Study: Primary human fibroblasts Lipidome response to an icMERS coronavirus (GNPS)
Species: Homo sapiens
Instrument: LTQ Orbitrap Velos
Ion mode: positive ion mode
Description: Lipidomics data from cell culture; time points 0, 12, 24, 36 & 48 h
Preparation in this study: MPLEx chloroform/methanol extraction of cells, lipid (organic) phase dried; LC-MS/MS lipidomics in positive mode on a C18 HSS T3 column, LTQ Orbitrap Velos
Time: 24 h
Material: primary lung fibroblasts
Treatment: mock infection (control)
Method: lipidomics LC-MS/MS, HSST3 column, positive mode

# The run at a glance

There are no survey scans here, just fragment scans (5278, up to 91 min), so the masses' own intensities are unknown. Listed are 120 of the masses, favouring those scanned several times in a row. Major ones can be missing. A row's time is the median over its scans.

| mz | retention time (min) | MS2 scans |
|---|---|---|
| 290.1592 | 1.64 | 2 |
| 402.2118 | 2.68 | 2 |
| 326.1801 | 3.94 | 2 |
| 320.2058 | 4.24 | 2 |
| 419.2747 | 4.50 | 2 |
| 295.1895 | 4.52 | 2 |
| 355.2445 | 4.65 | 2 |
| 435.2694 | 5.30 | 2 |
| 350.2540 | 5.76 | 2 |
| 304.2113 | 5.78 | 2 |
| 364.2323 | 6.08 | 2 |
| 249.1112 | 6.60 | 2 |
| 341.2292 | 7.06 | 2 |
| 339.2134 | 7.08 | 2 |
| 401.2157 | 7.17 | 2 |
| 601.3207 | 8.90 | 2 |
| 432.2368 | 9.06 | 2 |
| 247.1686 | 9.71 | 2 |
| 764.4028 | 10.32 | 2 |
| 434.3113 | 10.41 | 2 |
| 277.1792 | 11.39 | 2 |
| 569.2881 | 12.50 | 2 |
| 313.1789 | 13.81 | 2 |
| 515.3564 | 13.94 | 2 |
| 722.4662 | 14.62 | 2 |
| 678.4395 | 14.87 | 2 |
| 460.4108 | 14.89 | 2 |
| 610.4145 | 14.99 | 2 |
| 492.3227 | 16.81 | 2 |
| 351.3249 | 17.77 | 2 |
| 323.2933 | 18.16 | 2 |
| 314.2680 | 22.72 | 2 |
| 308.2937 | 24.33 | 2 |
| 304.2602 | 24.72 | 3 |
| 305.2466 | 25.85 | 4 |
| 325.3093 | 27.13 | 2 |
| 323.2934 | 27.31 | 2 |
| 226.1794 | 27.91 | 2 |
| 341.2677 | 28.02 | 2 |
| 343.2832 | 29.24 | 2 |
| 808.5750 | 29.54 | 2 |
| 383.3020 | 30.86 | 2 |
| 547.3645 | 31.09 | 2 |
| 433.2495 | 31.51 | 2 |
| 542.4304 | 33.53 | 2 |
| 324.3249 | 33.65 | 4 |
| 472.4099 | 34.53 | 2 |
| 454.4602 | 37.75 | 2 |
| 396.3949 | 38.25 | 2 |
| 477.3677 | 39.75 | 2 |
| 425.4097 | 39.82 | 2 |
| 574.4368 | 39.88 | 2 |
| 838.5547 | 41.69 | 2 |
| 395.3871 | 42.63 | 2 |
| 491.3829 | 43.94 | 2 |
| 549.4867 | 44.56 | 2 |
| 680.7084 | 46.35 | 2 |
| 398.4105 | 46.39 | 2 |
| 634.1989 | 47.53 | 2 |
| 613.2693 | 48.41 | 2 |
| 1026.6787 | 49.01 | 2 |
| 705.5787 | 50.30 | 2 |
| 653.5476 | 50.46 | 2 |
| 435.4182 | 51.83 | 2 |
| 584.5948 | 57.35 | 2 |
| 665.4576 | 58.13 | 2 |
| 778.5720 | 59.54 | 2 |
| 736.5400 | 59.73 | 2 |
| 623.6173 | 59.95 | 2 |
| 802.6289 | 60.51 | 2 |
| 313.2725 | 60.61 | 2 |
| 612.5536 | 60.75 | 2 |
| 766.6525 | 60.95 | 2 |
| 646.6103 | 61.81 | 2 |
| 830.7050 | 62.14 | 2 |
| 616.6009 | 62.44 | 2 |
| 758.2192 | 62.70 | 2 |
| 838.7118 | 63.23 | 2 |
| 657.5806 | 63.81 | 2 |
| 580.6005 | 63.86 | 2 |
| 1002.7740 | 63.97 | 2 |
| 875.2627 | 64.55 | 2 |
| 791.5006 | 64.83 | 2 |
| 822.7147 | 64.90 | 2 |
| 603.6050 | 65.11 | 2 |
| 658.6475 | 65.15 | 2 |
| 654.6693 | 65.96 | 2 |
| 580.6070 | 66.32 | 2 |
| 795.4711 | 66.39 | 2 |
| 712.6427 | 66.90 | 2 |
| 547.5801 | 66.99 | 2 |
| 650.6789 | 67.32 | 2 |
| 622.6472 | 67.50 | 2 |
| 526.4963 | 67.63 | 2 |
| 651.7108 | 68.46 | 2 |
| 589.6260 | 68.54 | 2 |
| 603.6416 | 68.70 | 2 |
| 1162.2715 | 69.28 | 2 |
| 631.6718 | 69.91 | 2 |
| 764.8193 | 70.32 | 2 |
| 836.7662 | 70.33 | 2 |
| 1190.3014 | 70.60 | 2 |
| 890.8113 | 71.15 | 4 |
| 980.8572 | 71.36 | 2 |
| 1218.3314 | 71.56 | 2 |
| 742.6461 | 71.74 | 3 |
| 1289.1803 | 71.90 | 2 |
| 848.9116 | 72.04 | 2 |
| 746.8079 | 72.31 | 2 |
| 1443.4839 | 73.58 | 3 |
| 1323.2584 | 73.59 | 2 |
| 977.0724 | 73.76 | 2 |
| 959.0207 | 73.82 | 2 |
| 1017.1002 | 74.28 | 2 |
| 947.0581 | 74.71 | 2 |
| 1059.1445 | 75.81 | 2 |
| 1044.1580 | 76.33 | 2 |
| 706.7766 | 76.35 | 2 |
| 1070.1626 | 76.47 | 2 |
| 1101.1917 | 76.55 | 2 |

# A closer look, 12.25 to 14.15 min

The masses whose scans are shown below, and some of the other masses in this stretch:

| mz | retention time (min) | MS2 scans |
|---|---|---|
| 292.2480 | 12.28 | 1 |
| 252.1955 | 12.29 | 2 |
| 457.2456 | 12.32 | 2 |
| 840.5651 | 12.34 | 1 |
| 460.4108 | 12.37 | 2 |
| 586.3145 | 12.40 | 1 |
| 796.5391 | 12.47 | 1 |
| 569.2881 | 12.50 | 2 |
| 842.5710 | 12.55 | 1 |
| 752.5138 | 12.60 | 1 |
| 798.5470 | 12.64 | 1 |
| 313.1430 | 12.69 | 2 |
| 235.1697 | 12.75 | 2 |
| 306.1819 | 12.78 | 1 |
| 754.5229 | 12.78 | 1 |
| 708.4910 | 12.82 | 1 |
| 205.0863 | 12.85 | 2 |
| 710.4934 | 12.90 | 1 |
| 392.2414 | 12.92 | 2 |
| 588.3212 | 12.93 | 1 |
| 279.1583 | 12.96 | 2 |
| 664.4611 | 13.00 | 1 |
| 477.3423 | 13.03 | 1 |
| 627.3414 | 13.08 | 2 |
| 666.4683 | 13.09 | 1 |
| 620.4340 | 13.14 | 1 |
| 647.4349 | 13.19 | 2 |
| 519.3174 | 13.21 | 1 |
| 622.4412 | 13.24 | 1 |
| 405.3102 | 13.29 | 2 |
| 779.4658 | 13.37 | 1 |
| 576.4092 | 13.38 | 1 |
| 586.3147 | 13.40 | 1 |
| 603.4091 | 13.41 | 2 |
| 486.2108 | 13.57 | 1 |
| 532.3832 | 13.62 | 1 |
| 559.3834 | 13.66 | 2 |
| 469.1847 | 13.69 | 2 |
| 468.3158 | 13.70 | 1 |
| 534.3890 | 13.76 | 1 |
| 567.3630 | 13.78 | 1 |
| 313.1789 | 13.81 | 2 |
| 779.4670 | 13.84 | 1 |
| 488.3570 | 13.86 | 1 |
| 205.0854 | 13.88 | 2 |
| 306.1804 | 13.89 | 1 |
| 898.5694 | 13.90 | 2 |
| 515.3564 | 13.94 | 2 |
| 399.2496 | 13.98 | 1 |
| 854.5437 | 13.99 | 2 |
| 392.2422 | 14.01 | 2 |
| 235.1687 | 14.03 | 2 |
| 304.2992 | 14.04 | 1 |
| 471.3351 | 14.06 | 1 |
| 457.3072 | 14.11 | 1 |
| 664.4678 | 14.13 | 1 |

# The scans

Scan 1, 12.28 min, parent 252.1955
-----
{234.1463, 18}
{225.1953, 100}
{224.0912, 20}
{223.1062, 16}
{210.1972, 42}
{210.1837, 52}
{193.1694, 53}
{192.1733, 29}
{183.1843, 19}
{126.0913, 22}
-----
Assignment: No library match. No confident formula. Low-mass fragments fit 126.0913 C7H12NO+.

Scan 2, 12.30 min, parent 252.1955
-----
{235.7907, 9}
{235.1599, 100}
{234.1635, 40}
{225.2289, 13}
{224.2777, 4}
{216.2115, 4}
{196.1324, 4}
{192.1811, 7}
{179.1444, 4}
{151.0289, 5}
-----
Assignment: Tentative composition C15H26NO2+. This scan alone may not settle the call. Much of the strong signal is not assigned to this ion.

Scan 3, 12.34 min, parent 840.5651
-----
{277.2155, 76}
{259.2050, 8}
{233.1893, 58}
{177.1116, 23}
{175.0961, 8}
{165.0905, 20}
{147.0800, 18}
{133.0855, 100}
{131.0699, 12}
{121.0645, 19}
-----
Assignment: [M+NH4]+ of C42H78O15; a weak lead is Triton X-100.14, CC(C)(C)CC(C)(C)c1ccc(OCCOCCOCCOCCOCCOCCOCCOCCOCCOCCOCCOCCOCCOCCO)cc1 or something close to it.
Annotated peaks:
- 277.2155 C18H29O2+
- 259.2050 C18H27O+
- 233.1893 C16H25O+
- 177.1116 C8H17O4+
- 175.0961 C8H15O4+
- 165.0905 C10H13O2+
- 147.0800 C10H11O+
- 133.0855 C6H13O3+
- 131.0699 C6H11O3+
- 121.0645 C8H9O+
Ranked candidates for C42H78O15 [M+NH4]+:
- Triton X-100.14, CC(C)(C)CC(C)(C)c1ccc(OCCOCCOCCOCCOCCOCCOCCOCCOCCOCCOCCOCCOCCOCCO)cc1, p=0.35
- CCCCCCCCc1ccc(OCCOCCOCCOCCOCCOCCOCCOCCOCCOCCOCCOCCOCCOCCO)cc1, p=0.15
- none of these, p=0.50

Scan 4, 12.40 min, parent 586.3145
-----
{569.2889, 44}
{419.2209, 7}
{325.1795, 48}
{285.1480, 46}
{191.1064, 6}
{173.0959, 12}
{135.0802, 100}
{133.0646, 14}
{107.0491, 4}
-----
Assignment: [M+NH4]+ of C36H40O6; a weak lead is CC(C)(c1ccc(O)cc1)c1ccc(OCC(O)COc2ccc(C(C)(C)c3ccc(OCC4CO4)cc3)cc2)cc1 or something close to it. Likely class: Benzene and substituted derivatives.
Annotated peaks:
- 569.2889 C36H41O6+
- 419.2209 C27H31O4+
- 325.1795 C21H25O3+
- 285.1480 C18H21O3+
- 191.1064 C12H15O2+
- 173.0959 C12H13O+
- 135.0802 C9H11O+
- 133.0646 C9H9O+
- 107.0491 C7H7O+
Ranked candidates for C36H40O6 [M+NH4]+:
- CC(C)(c1ccc(O)cc1)c1ccc(OCC(O)COc2ccc(C(C)(C)c3ccc(OCC4CO4)cc3)cc2)cc1, p=0.22
- CC1(C)c2ccc(cc2)OCC(O)COc2ccc(cc2)C(C)(C)c2ccc(cc2)OCC(O)COc2ccc1cc2, p=0.22
- none of these, p=0.56

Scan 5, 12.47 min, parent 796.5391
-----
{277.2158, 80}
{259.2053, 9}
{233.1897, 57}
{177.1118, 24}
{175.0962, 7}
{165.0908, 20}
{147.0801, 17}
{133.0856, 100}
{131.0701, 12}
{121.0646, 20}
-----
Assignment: [M+NH4]+ of C40H74O14; a weak lead is Triton X-100.13, CC(C)(C)CC(C)(C)c1ccc(OCCOCCOCCOCCOCCOCCOCCOCCOCCOCCOCCOCCOCCO)cc1 or something close to it.
Annotated peaks:
- 277.2158 C18H29O2+
- 259.2053 C18H27O+
- 233.1897 C16H25O+
- 177.1118 C8H17O4+
- 175.0962 C8H15O4+
- 165.0908 C10H13O2+
- 147.0801 C10H11O+
- 133.0856 C6H13O3+
- 131.0701 C6H11O3+
- 121.0646 C8H9O+
Ranked candidates for C40H74O14 [M+NH4]+:
- Triton X-100.13, CC(C)(C)CC(C)(C)c1ccc(OCCOCCOCCOCCOCCOCCOCCOCCOCCOCCOCCOCCOCCO)cc1, p=0.36
- CCCCCCCCc1ccc(OCCOCCOCCOCCOCCOCCOCCOCCOCCOCCOCCOCCOCCO)cc1, p=0.13
- none of these, p=0.51

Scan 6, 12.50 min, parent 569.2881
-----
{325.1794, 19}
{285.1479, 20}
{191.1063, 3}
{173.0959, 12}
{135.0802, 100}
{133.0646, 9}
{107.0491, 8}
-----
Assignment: [M+H]+ of C36H40O6; a weak lead is CC(C)(c1ccc(O)cc1)c1ccc(OCC(O)COc2ccc(C(C)(C)c3ccc(OCC4CO4)cc3)cc2)cc1 or something close to it. Likely class: Benzene and substituted derivatives.
Annotated peaks:
- 325.1794 C21H25O3+
- 285.1479 C18H21O3+
- 173.0959 C12H13O+
- 135.0802 C9H11O+
- 133.0646 C9H9O+
- 107.0491 C7H7O+

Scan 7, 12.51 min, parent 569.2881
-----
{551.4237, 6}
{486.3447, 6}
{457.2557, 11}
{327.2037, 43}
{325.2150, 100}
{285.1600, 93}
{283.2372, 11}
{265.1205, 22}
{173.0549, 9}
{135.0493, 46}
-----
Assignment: Tentative composition C36H41O6+. This scan alone may not settle the call. Much of the strong signal is not assigned to this ion.

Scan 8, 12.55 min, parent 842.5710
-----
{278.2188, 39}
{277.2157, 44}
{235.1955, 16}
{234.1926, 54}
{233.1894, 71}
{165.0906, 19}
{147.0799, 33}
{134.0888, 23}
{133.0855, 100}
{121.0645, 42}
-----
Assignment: Tentative composition C42H82NO15+. The selected precursor is its M+2 isotope peak.

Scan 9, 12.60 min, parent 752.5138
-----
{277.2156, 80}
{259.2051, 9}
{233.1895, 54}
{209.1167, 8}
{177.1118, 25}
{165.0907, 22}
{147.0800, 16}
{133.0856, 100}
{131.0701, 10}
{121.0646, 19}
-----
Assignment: [M+NH4]+ of C38H70O13; a weak lead is CC(C)(C)CC(C)(C)c1ccc(OCCOCCOCCOCCOCCOCCOCCOCCOCCOCCOCCOCCO)cc1 or something close to it.
Annotated peaks:
- 277.2156 C18H29O2+
- 259.2051 C18H27O+
- 233.1895 C16H25O+
- 209.1167 C12H17O3+
- 177.1118 C8H17O4+
- 165.0907 C10H13O2+
- 147.0800 C10H11O+
- 133.0856 C6H13O3+
- 131.0701 C6H11O3+
- 121.0646 C8H9O+
Ranked candidates for C38H70O13 [M+NH4]+:
- CC(C)(C)CC(C)(C)c1ccc(OCCOCCOCCOCCOCCOCCOCCOCCOCCOCCOCCOCCO)cc1, p=0.32
- CCCCCCCCc1ccc(OCCOCCOCCOCCOCCOCCOCCOCCOCCOCCOCCOCCO)cc1, p=0.17
- none of these, p=0.51

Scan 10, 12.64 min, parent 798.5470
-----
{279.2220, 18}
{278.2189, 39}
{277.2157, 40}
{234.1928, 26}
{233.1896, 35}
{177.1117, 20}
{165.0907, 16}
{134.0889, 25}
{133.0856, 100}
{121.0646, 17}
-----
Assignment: Tentative composition C40H78NO14+. The selected precursor is its M+2 isotope peak.

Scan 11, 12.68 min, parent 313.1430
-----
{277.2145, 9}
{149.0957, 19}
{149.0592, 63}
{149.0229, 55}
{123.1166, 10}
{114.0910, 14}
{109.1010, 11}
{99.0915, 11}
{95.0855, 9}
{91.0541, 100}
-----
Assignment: [M+H]+ of C19H20O4; a weak lead is Benzyl butyl phthalate, CCCCOC(=O)c1ccccc1C(=O)OCc1ccccc1 or something close to it. Likely class: Benzene and substituted derivatives.
Annotated peaks:
- 149.0957 C10H13O+
- 149.0592 C9H9O2+
- 149.0229 C8H5O3+
- 123.1166 C9H15+
- 109.1010 C8H13+
- 95.0855 C7H11+
- 91.0541 C7H7+
Ranked candidates for C19H20O4 [M+H]+:
- Benzyl butyl phthalate, CCCCOC(=O)c1ccccc1C(=O)OCc1ccccc1, p=0.44
- none of these, p=0.56

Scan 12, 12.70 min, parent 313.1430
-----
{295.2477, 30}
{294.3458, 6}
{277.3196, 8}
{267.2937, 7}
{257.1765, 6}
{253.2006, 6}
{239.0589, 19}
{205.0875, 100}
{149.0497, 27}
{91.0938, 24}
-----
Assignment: The ion is C19H21O4+. This scan alone may not settle the call.

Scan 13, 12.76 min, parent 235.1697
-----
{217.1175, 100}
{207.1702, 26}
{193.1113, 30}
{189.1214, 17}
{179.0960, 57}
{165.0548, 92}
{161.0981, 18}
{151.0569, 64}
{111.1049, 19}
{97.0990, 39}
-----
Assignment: The ion is C15H23O2+. This scan alone may not settle the call. Much of the strong signal is not assigned to this ion.

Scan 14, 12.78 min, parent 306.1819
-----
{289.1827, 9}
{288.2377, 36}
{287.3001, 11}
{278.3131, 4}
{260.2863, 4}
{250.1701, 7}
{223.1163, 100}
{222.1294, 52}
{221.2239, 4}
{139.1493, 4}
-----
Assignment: Tentative composition C16H24N3O3+. This scan alone may not settle the call. Much of the strong signal is not assigned to this ion.

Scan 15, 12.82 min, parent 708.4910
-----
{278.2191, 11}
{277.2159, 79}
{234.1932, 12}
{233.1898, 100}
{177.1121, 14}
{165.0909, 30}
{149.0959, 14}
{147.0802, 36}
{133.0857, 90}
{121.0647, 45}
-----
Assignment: C36H70NO12+; most likely C36H66O12 as [M+NH4]+. No structure assigned.
Annotated peaks:
- 277.2159 C18H29O2+
- 233.1898 C16H25O+
- 177.1121 C8H17O4+
- 165.0909 C10H13O2+
- 149.0959 C10H13O+
- 147.0802 C10H11O+
- 133.0857 C6H13O3+
- 121.0647 C8H9O+
Ranked candidates for C36H66O12 [M+NH4]+:
- Octoxynol-11, CC(C)(C)CC(C)(C)c1ccc(OCCOCCOCCOCCOCCOCCOCCOCCOCCOCCOCCO)cc1, p=0.32
- CCCCCCCCc1ccc(OCCOCCOCCOCCOCCOCCOCCOCCOCCOCCOCCO)cc1, p=0.20
- none of these, p=0.48

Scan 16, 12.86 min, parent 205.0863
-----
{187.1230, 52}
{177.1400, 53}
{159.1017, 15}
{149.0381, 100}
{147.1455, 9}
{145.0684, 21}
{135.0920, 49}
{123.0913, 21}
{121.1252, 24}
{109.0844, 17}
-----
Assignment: Tentative composition C12H13O3+. This scan alone may not settle the call. Much of the strong signal is not assigned to this ion.

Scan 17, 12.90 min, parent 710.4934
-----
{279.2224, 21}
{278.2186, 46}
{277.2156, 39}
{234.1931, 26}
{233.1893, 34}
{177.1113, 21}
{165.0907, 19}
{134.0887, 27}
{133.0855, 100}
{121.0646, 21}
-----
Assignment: Tentative composition C36H70NO12+. The selected precursor is its M+2 isotope peak.

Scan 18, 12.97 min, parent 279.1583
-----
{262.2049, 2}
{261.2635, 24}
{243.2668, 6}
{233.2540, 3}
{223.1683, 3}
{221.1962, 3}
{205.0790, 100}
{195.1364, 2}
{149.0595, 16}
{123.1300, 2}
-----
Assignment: The ion is C16H23O4+. This scan alone may not settle the call. Much of the strong signal is not assigned to this ion.

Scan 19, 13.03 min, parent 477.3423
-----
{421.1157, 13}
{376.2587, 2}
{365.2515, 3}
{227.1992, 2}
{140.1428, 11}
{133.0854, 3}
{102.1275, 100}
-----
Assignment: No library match. Candidate ion formulas, none certain: C26H45N4O4+, score 0.10. Low-mass fragments fit 140.1428 C9H18N+, 102.1275 C6H16N+.

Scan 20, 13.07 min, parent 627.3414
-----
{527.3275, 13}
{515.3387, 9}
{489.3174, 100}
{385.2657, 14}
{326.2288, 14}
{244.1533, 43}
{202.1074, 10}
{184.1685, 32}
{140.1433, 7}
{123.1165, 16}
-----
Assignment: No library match. No confident formula. Low-mass fragments fit 140.1433 C9H18N+, 123.1165 C9H15+.

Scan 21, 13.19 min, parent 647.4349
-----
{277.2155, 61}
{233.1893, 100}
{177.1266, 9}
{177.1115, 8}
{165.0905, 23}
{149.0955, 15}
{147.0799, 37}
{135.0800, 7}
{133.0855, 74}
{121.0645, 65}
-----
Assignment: [M+H]+ of C34H62O11; a weak lead is Oxtoxynol-10, CC(C)(C)CC(C)(C)c1ccc(OCCOCCOCCOCCOCCOCCOCCOCCOCCOCCO)cc1 or something close to it.
Annotated peaks:
- 277.2155 C18H29O2+
- 233.1893 C16H25O+
- 177.1266 C12H17O+
- 177.1115 C8H17O4+
- 165.0905 C10H13O2+
- 149.0955 C10H13O+
- 147.0799 C10H11O+
- 135.0800 C9H11O+
- 133.0855 C6H13O3+
- 121.0645 C8H9O+
Ranked candidates for C34H62O11 [M+H]+:
- Oxtoxynol-10, CC(C)(C)CC(C)(C)c1ccc(OCCOCCOCCOCCOCCOCCOCCOCCOCCOCCO)cc1, p=0.38
- CCCCCCCCc1ccc(OCCOCCOCCOCCOCCOCCOCCOCCOCCOCCO)cc1, p=0.10
- CC(C)(C)CC(C)(C)c1ccccc1OCCOCCOCCOCCOCCOCCOCCOCCOCCOCCO, p=0.04
- none of these, p=0.48

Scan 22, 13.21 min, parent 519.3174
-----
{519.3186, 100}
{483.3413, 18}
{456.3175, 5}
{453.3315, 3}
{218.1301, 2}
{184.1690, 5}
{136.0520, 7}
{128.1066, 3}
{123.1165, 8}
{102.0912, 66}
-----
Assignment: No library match. No confident formula. Neutral losses: HCl to 483.3413. Low-mass fragments fit 123.1165 C9H15+, 102.0912 C5H12NO+.

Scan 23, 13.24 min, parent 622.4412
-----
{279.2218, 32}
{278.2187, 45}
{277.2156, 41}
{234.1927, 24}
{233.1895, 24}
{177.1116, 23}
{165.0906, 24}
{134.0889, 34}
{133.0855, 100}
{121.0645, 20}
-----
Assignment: Tentative composition C32H62NO10+. The selected precursor is its M+2 isotope peak.

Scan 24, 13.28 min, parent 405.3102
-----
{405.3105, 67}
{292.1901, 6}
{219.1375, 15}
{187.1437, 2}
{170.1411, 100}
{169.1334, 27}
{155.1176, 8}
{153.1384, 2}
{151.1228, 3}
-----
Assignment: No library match. Candidate ion formulas, none certain: C24H41N2O3+, score 0.90. The first would be C24H40N2O3 as [M+H]+. Assuming C24H41N2O3+: peaks explained: 292.1901 C17H26NO3+, 219.1375 C14H19O2+, 169.1334 C9H17N2O+, 155.1176 C8H15N2O+.

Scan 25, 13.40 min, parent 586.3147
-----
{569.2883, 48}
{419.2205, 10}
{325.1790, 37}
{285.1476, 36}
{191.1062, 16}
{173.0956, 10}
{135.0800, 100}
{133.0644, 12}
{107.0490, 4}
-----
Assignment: [M+NH4]+ of C36H40O6; a weak lead is CC(C)(c1ccc(O)cc1)c1ccc(OCC(O)COc2ccc(C(C)(C)c3ccc(OCC4CO4)cc3)cc2)cc1 or something close to it. Likely class: Benzene and substituted derivatives.
Annotated peaks:
- 569.2883 C36H41O6+
- 419.2205 C27H31O4+
- 325.1790 C21H25O3+
- 285.1476 C18H21O3+
- 191.1062 C12H15O2+
- 173.0956 C12H13O+
- 135.0800 C9H11O+
- 133.0644 C9H9O+
Ranked candidates for C36H40O6 [M+NH4]+:
- CC(C)(c1ccc(O)cc1)c1ccc(OCC(O)COc2ccc(C(C)(C)c3ccc(OCC4CO4)cc3)cc2)cc1, p=0.22
- CC1(C)c2ccc(cc2)OCC(O)COc2ccc(cc2)C(C)(C)c2ccc(cc2)OCC(O)COc2ccc1cc2, p=0.22
- none of these, p=0.56

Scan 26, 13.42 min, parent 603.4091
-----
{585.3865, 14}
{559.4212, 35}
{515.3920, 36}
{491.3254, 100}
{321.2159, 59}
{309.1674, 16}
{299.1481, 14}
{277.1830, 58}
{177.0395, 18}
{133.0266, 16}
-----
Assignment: Tentative composition C32H59O10+. This scan alone may not settle the call.

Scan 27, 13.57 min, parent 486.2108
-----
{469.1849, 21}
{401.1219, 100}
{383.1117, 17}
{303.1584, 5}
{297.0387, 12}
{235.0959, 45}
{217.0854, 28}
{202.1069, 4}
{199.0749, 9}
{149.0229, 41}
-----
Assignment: C26H32NO8+; most likely C26H28O8 as [M+NH4]+. No structure assigned.
Annotated peaks:
- 469.1849 C26H29O8+
- 401.1219 C21H21O8+
- 383.1117 C21H19O7+
- 303.1584 C18H23O4+
- 297.0387 C16H9O6+
- 235.0959 C13H15O4+
- 217.0854 C13H13O3+
- 202.1069 C9H16NO4+
- 199.0749 C13H11O2+
- 149.0229 C8H5O3+
Ranked candidates for C26H28O8 [M+NH4]+:
- CC1(C)COC(=O)c2cccc(c2)C(=O)OCC(C)(C)COC(=O)c2cccc(c2)C(=O)OC1, p=0.17
- CC1(C)COC(=O)c2ccc(cc2)C(=O)OCC(C)(C)COC(=O)c2ccc(cc2)C(=O)OC1, p=0.16
- O=C1OCCCCCOC(=O)c2ccc(cc2)C(=O)OCCCCCOC(=O)c2ccc1cc2, p=0.15
- CC1(C)COC(=O)c2ccccc2C(=O)OCC(C)(C)COC(=O)c2ccccc2C(=O)OC1, p=0.04
- none of these, p=0.48

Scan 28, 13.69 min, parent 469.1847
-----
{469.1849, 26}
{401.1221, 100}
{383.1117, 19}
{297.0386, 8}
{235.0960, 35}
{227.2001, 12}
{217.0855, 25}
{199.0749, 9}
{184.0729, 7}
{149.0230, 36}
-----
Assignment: C26H29O8+; most likely C26H28O8 as [M+H]+. No structure assigned.
Annotated peaks:
- 469.1849 precursor
- 401.1221 C21H21O8+
- 383.1117 C21H19O7+
- 297.0386 C16H9O6+
- 235.0960 C13H15O4+
- 217.0855 C13H13O3+
- 199.0749 C13H11O2+
- 149.0230 C8H5O3+
Ranked candidates for C26H28O8 [M+H]+:
- CC1(C)COC(=O)c2ccc(cc2)C(=O)OCC(C)(C)COC(=O)c2ccc(cc2)C(=O)OC1, p=0.27
- CC1(C)COC(=O)c2cccc(c2)C(=O)OCC(C)(C)COC(=O)c2cccc(c2)C(=O)OC1, p=0.18
- CC1(C)COC(=O)c2ccccc2C(=O)OCC(C)(C)COC(=O)c2ccccc2C(=O)OC1, p=0.11
- O=C1OCCCCCOC(=O)c2ccc(cc2)C(=O)OCCCCCOC(=O)c2ccc1cc2, p=0.09
- none of these, p=0.35

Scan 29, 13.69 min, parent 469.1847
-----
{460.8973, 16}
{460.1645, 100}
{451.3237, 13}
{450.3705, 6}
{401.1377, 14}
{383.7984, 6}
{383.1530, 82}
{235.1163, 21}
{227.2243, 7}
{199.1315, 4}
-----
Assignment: Tentative composition C26H29O8+. This scan alone may not settle the call. Much of the strong signal is not assigned to this ion.

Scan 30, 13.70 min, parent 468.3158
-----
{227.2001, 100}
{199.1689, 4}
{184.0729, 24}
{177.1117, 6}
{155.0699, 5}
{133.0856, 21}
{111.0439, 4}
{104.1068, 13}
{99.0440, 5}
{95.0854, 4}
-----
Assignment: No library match. Candidate ion formulas, none certain: C22H46NO9+, score 0.52. Assuming C22H46NO9+: fragment formulas: 227.2001 C14H27O2+, 177.1117 C8H17O4+, 155.0699 C8H11O3+, 133.0856 C6H13O3+, 99.0440 C5H7O2+.

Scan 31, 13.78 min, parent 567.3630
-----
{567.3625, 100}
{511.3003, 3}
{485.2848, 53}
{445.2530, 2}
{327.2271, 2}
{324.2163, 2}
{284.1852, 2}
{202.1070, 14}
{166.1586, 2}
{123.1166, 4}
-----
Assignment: C30H51N2O8+; most likely C30H50N2O8 as [M+H]+. No structure assigned.
Annotated peaks:
- 567.3625 precursor
- 511.3003 C26H43N2O8+
- 485.2848 C24H41N2O8+
- 324.2163 C18H30NO4+
- 284.1852 C15H26NO4+
- 202.1070 C9H16NO4+
- 123.1166 C9H15+

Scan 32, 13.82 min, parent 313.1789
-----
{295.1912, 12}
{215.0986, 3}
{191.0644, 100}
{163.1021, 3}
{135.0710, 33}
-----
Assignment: The ion is C20H25O3+. This scan alone may not settle the call. Much of the strong signal is not assigned to this ion.

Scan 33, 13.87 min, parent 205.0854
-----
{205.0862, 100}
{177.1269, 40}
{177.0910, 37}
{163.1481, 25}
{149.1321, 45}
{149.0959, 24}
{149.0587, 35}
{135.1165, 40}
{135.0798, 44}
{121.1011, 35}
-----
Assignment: The ion is C12H13O3+.

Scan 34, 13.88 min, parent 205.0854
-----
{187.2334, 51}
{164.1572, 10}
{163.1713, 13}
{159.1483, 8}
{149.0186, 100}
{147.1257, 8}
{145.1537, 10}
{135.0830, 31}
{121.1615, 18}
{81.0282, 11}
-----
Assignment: The ion is C12H13O3+. This scan alone may not settle the call. Much of the strong signal is not assigned to this ion.

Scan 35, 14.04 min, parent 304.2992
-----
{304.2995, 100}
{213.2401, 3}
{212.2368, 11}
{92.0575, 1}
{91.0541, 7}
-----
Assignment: [M]+ of C21H38N; a weak lead is Benzododecinium, CCCCCCCCCCCC[N+](C)(C)Cc1ccccc1 or something close to it. Likely class: Benzene and substituted derivatives.
Annotated peaks:
- 304.2995 precursor
- 212.2368 C14H30N+
- 91.0541 C7H7+

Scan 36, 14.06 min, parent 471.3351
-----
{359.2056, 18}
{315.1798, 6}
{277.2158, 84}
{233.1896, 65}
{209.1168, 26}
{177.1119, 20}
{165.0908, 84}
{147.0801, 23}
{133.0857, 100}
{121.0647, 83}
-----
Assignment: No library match. No confident formula. Low-mass fragments fit 133.0857 C6H13O3+, 121.0647 C8H9O+. Possible markers: 133.0857 (polyethylene glycol unit).

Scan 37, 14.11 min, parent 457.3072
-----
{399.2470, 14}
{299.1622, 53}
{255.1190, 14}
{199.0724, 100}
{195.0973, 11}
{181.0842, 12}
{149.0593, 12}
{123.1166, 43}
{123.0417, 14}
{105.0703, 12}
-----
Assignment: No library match. No confident formula. Low-mass fragments fit 123.1166 C9H15+, 105.0703 C8H9+.

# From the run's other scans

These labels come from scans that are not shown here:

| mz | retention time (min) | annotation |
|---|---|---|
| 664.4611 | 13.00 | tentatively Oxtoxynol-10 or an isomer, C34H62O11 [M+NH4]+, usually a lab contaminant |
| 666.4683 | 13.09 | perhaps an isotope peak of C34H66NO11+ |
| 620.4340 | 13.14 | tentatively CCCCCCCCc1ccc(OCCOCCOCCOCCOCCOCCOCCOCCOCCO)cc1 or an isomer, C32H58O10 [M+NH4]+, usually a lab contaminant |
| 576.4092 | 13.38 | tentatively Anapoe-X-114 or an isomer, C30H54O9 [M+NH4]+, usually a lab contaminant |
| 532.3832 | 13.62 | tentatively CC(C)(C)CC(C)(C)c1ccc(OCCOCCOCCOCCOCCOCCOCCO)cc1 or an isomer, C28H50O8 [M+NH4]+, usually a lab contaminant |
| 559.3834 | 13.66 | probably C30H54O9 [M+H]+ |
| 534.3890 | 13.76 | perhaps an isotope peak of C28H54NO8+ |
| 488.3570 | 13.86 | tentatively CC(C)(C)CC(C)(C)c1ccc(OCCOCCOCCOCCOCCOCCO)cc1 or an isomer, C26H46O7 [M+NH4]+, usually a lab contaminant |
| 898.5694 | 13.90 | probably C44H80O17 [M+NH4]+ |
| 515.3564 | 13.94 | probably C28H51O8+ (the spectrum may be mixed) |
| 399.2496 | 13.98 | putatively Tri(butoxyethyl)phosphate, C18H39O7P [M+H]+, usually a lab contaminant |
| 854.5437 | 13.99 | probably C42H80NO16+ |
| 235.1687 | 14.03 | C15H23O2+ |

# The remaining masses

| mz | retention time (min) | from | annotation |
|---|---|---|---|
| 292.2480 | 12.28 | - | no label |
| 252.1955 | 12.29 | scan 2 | tentatively C15H26NO2+ (the spectrum may be mixed) |
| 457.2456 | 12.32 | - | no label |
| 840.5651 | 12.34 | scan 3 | tentatively Triton X-100.14 or an isomer, C42H78O15 [M+NH4]+, usually a lab contaminant |
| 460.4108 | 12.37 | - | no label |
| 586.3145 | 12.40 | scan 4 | tentatively CC(C)(c1ccc(O)cc1)c1ccc(OCC(O)COc2ccc(C(C)(C)c3ccc(OCC4CO4)cc3)cc2)cc1 or an isomer, C36H40O6 [M+NH4]+, usually a lab contaminant |
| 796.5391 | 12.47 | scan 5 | tentatively Triton X-100.13 or an isomer, C40H74O14 [M+NH4]+, usually a lab contaminant |
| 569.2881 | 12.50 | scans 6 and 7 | tentatively CC(C)(c1ccc(O)cc1)c1ccc(OCC(O)COc2ccc(C(C)(C)c3ccc(OCC4CO4)cc3)cc2)cc1 or an isomer, C36H40O6 [M+H]+, usually a lab contaminant |
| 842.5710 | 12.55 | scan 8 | perhaps an isotope peak of C42H82NO15+ |
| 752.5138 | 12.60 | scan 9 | tentatively CC(C)(C)CC(C)(C)c1ccc(OCCOCCOCCOCCOCCOCCOCCOCCOCCOCCOCCOCCO)cc1 or an isomer, C38H70O13 [M+NH4]+, usually a lab contaminant |
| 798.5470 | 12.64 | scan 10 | perhaps an isotope peak of C40H78NO14+ |
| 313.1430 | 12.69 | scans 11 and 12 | tentatively Benzyl butyl phthalate or an isomer, C19H20O4 [M+H]+, usually a lab contaminant |
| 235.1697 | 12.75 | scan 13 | probably C15H23O2+ (the spectrum may be mixed) |
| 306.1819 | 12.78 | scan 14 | tentatively C16H24N3O3+ (the spectrum may be mixed) |
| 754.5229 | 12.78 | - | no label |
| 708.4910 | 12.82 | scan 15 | probably C36H66O12 [M+NH4]+ |
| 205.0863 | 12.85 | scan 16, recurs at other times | tentatively C12H13O3+ (the spectrum may be mixed) (perhaps background, or a peak's tail) |
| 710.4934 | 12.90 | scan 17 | perhaps an isotope peak of C36H70NO12+ |
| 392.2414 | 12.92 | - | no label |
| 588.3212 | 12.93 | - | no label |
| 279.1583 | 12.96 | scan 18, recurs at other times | probably C16H23O4+ (the spectrum may be mixed) (perhaps background, or a peak's tail) |
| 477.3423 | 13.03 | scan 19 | no label |
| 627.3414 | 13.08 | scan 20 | no label |
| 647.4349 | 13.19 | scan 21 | tentatively Oxtoxynol-10 or an isomer, C34H62O11 [M+H]+, usually a lab contaminant |
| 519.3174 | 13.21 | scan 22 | no label |
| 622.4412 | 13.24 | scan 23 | perhaps an isotope peak of C32H62NO10+ |
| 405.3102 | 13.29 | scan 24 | no label |
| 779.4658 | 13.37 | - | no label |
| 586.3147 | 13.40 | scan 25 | tentatively CC(C)(c1ccc(O)cc1)c1ccc(OCC(O)COc2ccc(C(C)(C)c3ccc(OCC4CO4)cc3)cc2)cc1 or an isomer, C36H40O6 [M+NH4]+, usually a lab contaminant |
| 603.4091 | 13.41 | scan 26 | tentatively C32H59O10+ |
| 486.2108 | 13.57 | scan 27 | probably C26H28O8 [M+NH4]+ |
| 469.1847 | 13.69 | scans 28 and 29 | probably C26H28O8 [M+H]+ |
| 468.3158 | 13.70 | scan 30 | no label |
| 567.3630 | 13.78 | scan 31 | probably C30H50N2O8 [M+H]+ |
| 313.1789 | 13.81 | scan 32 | probably C20H25O3+ (the spectrum may be mixed) |
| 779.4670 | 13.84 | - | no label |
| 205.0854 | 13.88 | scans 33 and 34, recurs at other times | probably C12H13O3+ (perhaps background, or a peak's tail) |
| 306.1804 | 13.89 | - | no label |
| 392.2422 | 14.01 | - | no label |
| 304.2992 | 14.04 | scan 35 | tentatively Benzododecinium or an isomer, C21H38N [M]+, usually a lab contaminant |
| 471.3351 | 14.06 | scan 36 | no label |
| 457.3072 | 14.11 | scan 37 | no label |
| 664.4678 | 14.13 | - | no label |